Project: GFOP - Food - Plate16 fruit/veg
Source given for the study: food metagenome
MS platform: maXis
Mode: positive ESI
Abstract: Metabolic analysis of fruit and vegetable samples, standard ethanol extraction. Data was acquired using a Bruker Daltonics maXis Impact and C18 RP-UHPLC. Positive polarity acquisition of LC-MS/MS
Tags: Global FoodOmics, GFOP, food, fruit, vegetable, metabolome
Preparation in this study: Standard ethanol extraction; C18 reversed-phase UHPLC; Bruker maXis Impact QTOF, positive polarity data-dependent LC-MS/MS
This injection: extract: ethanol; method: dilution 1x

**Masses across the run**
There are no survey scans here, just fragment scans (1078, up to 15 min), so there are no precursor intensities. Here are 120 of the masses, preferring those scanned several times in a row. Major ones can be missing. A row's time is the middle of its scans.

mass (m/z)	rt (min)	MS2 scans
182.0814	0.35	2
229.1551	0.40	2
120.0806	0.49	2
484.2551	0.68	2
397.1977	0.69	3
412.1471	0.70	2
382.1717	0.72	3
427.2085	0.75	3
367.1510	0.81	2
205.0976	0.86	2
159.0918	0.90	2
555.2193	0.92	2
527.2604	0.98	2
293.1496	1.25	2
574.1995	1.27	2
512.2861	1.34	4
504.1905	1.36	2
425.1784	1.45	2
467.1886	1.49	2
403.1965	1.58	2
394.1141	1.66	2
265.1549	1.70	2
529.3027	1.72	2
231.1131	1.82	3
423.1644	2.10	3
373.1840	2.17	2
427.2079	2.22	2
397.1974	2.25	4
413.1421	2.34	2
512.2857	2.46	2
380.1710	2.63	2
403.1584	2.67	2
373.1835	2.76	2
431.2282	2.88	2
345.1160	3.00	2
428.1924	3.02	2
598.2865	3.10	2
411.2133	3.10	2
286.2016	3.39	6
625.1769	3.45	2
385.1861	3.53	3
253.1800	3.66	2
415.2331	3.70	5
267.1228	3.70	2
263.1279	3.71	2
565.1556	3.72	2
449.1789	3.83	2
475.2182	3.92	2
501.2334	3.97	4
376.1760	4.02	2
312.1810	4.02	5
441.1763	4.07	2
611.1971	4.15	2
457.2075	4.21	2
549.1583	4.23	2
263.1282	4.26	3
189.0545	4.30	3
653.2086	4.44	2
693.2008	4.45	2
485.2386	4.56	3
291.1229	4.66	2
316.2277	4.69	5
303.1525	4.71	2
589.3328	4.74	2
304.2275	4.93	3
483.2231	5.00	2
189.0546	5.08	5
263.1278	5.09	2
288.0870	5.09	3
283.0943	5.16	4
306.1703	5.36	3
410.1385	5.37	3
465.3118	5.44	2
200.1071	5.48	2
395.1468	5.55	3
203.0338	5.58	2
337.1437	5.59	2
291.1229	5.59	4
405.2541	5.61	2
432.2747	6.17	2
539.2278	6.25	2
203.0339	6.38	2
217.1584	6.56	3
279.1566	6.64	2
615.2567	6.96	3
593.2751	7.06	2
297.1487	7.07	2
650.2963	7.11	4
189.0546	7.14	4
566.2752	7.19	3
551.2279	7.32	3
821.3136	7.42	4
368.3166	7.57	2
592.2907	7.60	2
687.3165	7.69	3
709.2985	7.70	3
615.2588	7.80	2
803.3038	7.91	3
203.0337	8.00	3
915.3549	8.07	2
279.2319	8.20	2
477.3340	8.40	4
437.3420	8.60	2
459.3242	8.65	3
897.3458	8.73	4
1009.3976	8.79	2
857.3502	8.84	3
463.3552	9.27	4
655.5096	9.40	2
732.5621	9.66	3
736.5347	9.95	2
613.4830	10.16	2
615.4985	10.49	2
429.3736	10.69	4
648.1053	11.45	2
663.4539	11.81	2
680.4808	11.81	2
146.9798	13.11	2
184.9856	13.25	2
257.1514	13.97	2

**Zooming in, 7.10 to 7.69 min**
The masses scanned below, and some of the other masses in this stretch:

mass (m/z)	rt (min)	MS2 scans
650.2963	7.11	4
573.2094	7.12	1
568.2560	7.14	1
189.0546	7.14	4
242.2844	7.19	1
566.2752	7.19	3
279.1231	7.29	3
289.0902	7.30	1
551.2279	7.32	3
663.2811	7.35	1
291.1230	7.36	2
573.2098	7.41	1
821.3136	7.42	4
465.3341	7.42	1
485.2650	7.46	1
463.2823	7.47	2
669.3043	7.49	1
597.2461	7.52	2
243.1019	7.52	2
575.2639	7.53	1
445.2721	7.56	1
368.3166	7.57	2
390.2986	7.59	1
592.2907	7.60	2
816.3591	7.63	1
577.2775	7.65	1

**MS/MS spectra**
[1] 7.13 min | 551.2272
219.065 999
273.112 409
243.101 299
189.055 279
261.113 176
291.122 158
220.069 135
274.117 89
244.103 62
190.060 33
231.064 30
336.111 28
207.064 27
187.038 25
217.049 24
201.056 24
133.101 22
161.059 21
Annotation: Ion formula probably C31H35O9+. Estimated probability 0.77.

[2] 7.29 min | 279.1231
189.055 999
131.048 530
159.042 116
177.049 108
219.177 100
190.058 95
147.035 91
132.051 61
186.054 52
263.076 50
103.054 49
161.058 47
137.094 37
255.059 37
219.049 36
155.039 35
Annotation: Ion formula probably C15H19O5+. This ion alone may not settle the call. Estimated probability 0.50.

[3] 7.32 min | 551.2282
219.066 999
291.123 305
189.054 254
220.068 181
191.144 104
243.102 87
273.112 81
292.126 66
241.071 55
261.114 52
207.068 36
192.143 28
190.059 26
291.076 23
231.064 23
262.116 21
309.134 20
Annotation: Ion formula probably C31H35O9+. Estimated probability 0.77.

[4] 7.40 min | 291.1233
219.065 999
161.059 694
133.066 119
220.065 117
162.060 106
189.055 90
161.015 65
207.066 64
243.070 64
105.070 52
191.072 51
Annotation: Likely formula C16H18O5 ([M+H]+, ion C16H19O5+). Estimated probability 0.84.
Candidates, with the chance of each: Isosibiricin, COc1cc(OC)c2ccc(=O)oc2c1CC(=O)C(C)C as [M+H]+ (10%) | Sibiricin, COc1cc(OC)c2ccc(=O)oc2c1CC1OC1(C)C as [M+H]+ (4%) | Isomexoticin, COc1cc(OC)c2ccc(=O)oc2c1CC(O)C(C)(C)O as [M+H-H2O]+ (3%) | none of these (83%)

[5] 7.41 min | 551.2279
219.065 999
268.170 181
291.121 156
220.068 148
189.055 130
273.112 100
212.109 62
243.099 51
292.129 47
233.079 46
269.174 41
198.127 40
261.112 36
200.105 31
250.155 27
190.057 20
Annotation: Ion formula probably C31H35O9+. Estimated probability 0.77.

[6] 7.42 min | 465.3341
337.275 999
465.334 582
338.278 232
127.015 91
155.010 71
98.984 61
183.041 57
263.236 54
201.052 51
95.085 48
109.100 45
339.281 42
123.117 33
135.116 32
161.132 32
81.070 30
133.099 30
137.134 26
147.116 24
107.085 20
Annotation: Formula candidates: C29H46NaO3+, score 0.14. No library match.

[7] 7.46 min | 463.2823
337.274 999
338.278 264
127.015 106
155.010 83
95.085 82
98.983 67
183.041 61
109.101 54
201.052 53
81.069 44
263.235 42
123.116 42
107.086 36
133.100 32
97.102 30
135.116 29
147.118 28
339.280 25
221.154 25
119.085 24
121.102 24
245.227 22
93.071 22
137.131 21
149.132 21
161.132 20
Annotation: Tentatively CCCCCC=CCC=CCCCCCCCC(=O)OCC(O)COP(=O)(O)OCC or a related isomer (C23H43O7P, [M+H]+). Estimated probability 0.53. Class: Glycerophospholipids.
Candidates for C23H43O7P [M+H]+, with the chance of each: CCCCCC=CCC=CCCCCCCCC(=O)OCC(O)COP(=O)(O)OCC (41%) | CCCCCC=CCC=CCCCCCCCC(=O)OC(CO)COP(=O)(O)OCC (in silico) (5%) | none of these (54%)

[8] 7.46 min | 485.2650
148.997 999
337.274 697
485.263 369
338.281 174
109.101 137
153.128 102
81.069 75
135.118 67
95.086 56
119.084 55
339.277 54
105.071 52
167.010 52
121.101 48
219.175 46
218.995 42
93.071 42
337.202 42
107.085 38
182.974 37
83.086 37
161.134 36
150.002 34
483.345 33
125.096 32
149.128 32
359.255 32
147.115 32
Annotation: Elutes with scan 7, and together they fit one molecule, C23H43O7P, as [M+H]+ there and [M+Na]+ here. Tentatively CCCCCC=CCC=CCCCCCCCC(=O)OCC(O)COP(=O)(O)OCC or a related isomer (C23H43O7P, [M+Na]+). Estimated probability 0.52.
Candidates for C23H43O7P [M+Na]+, with the chance of each: CCCCCC=CCC=CCCCCCCCC(=O)OCC(O)COP(=O)(O)OCC (35%) | CCCCCC=CCC=CCCCCCCCC(=O)OCC(O)COP(=O)(OC)OC (in silico) (7%) | none of these (58%)

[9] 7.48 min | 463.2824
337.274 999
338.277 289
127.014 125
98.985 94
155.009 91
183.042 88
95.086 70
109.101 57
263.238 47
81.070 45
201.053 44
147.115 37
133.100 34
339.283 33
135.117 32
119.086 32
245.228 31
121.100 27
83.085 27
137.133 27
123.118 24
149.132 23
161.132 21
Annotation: Tentatively CCCCCC=CCC=CCCCCCCCC(=O)OCC(O)COP(=O)(O)OCC or a related isomer (C23H43O7P, [M+H]+). Estimated probability 0.53.
Candidates for C23H43O7P [M+H]+, with the chance of each: CCCCCC=CCC=CCCCCCCCC(=O)OCC(O)COP(=O)(O)OCC (41%) | CCCCCC=CCC=CCCCCCCCC(=O)OC(CO)COP(=O)(O)OCC (in silico) (5%) | none of these (54%)

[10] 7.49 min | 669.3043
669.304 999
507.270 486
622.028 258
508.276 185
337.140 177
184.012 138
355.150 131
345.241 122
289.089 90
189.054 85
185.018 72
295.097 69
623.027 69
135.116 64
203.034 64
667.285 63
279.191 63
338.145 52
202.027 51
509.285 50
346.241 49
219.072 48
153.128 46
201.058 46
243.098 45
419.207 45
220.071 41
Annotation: Likely formula C38H46O9 ([M+Na]+, ion C38H46NaO9+). Estimated probability 0.93.
Candidates for C38H46O9 [M+Na]+, with the chance of each: CC(=CCOc1ccc2ccc(=O)oc2c1)CCC(OC(CCC(C)=CCOc1ccc2ccc(=O)oc2c1)C(C)(C)O)C(C)(C)O (in silico) (16%) | none of these (84%)

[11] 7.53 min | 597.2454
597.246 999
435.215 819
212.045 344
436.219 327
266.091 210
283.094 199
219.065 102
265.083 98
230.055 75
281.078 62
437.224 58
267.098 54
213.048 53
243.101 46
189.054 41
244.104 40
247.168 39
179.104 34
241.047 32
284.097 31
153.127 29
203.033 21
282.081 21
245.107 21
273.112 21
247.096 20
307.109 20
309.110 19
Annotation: Likely formula C34H38O8 ([M+Na]+, ion C34H38NaO8+). Estimated probability 0.97.

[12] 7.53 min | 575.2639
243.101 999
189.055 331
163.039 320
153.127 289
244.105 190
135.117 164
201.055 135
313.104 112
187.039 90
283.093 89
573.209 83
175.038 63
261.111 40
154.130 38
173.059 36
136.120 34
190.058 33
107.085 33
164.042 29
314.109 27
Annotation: Comes out with scan 11, and together they fit one molecule, C34H38O8, as [M+Na]+ there and [M+H]+ here. So this ion is probably C34H39O8+.

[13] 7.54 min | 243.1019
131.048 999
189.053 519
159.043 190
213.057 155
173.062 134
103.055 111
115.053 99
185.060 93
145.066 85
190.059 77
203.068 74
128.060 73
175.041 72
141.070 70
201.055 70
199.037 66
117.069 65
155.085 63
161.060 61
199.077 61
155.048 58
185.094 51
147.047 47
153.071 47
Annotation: Ion formula probably C15H15O3+. This ion alone may not settle the call. Estimated probability 0.68.

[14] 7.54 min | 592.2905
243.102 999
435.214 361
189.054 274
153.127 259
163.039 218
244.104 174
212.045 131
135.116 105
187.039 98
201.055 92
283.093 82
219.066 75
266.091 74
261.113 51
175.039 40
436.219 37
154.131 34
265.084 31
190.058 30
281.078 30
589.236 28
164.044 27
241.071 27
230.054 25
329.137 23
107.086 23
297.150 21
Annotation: Elutes with scan 11, and the two masses fit one molecule, C34H38O8, as [M+Na]+ there and [M+NH4]+ here. So this ion is probably C34H42NO8+.

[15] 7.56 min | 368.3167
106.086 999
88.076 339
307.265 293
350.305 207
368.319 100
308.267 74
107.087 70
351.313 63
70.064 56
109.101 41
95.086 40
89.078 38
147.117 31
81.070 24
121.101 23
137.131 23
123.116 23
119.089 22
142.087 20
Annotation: Neutral losses: H2O to 350.305. A weak lead: FA 18:2 amide of diethanolamine, C22H41NO3, [M+H]+. Estimated probability 0.68.

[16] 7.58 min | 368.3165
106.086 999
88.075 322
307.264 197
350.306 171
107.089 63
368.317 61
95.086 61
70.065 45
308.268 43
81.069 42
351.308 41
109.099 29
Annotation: Neutral losses: H2O to 350.306. A weak lead: FA 18:2 amide of diethanolamine, C22H41NO3, [M+H]+. Estimated probability 0.69.

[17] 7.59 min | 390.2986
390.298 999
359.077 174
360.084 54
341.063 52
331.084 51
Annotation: Appears at about the same time as scan 15, and the two masses fit one molecule, C22H41NO3, as [M+H]+ there and [M+Na]+ here. That would make the ion C22H41NNaO3+.

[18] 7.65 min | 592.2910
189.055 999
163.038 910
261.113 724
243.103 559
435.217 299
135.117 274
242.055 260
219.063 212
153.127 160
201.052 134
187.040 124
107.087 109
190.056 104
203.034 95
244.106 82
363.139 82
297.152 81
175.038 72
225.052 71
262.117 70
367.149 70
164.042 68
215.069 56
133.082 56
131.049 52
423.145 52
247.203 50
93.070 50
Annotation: Appears at about the same time as scan 11, and the two masses fit one molecule, C34H38O8, as [M+Na]+ there and [M+NH4]+ here. So this ion is probably C34H42NO8+.

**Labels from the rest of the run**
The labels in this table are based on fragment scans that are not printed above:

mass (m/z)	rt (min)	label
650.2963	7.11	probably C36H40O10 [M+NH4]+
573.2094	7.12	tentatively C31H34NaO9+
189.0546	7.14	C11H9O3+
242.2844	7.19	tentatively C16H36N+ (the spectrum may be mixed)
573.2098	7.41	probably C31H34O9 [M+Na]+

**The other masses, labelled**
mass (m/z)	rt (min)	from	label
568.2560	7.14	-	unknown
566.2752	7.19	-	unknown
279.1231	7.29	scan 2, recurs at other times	tentatively C15H19O5+ (perhaps background, or a peak's tail)
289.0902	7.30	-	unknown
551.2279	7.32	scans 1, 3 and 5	tentatively C31H35O9+
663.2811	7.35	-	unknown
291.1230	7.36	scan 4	probably C16H18O5 [M+H]+
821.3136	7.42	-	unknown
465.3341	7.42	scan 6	unknown
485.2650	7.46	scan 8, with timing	probably [M+Na]+ of the molecule that gives 463.2823 (tentatively CCCCCC=CCC=CCCCCCCCC(=O)OCC(O)COP(=O)(O)OCC or an isomer)
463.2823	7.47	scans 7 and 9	tentatively CCCCCC=CCC=CCCCCCCCC(=O)OCC(O)COP(=O)(O)OCC or an isomer, C23H43O7P [M+H]+
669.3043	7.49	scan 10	probably C38H46O9 [M+Na]+
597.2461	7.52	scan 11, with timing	probably [M+Na]+ of the molecule that gives 575.2639 (C34H38O8)
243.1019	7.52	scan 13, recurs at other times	tentatively C15H15O3+ (perhaps background, or a peak's tail)
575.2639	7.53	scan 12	probably C34H38O8 [M+H]+
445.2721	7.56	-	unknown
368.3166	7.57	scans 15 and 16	tentatively FA 18:2 amide of diethanolamine, C22H41NO3 [M+H]+, usually a lab contaminant
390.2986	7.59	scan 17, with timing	probably [M+Na]+ of the molecule that gives 368.3166 (tentatively FA 18:2 amide of diethanolamine), usually a lab contaminant
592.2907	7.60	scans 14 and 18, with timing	probably [M+NH4]+ of the molecule that gives 575.2639 (C34H38O8)
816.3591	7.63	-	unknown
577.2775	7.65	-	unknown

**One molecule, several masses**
- At 7.47 min, 2 masses probably come from one molecule, tentatively CCCCCC=CCC=CCCCCCCCC(=O)OCC(O)COP(=O)(O)OCC or an isomer (C23H43O7P): 463.2823 [M+H]+ and 485.2650 [M+Na]+.
- At 7.53 min, 3 masses probably come from one molecule, C34H38O8: 575.2639 [M+H]+, 597.2461 [M+Na]+ and 592.2907 [M+NH4]+.
- At 7.57 min, 2 masses probably come from one molecule, tentatively FA 18:2 amide of diethanolamine (C22H41NO3), usually a lab contaminant: 368.3166 [M+H]+ and 390.2986 [M+Na]+.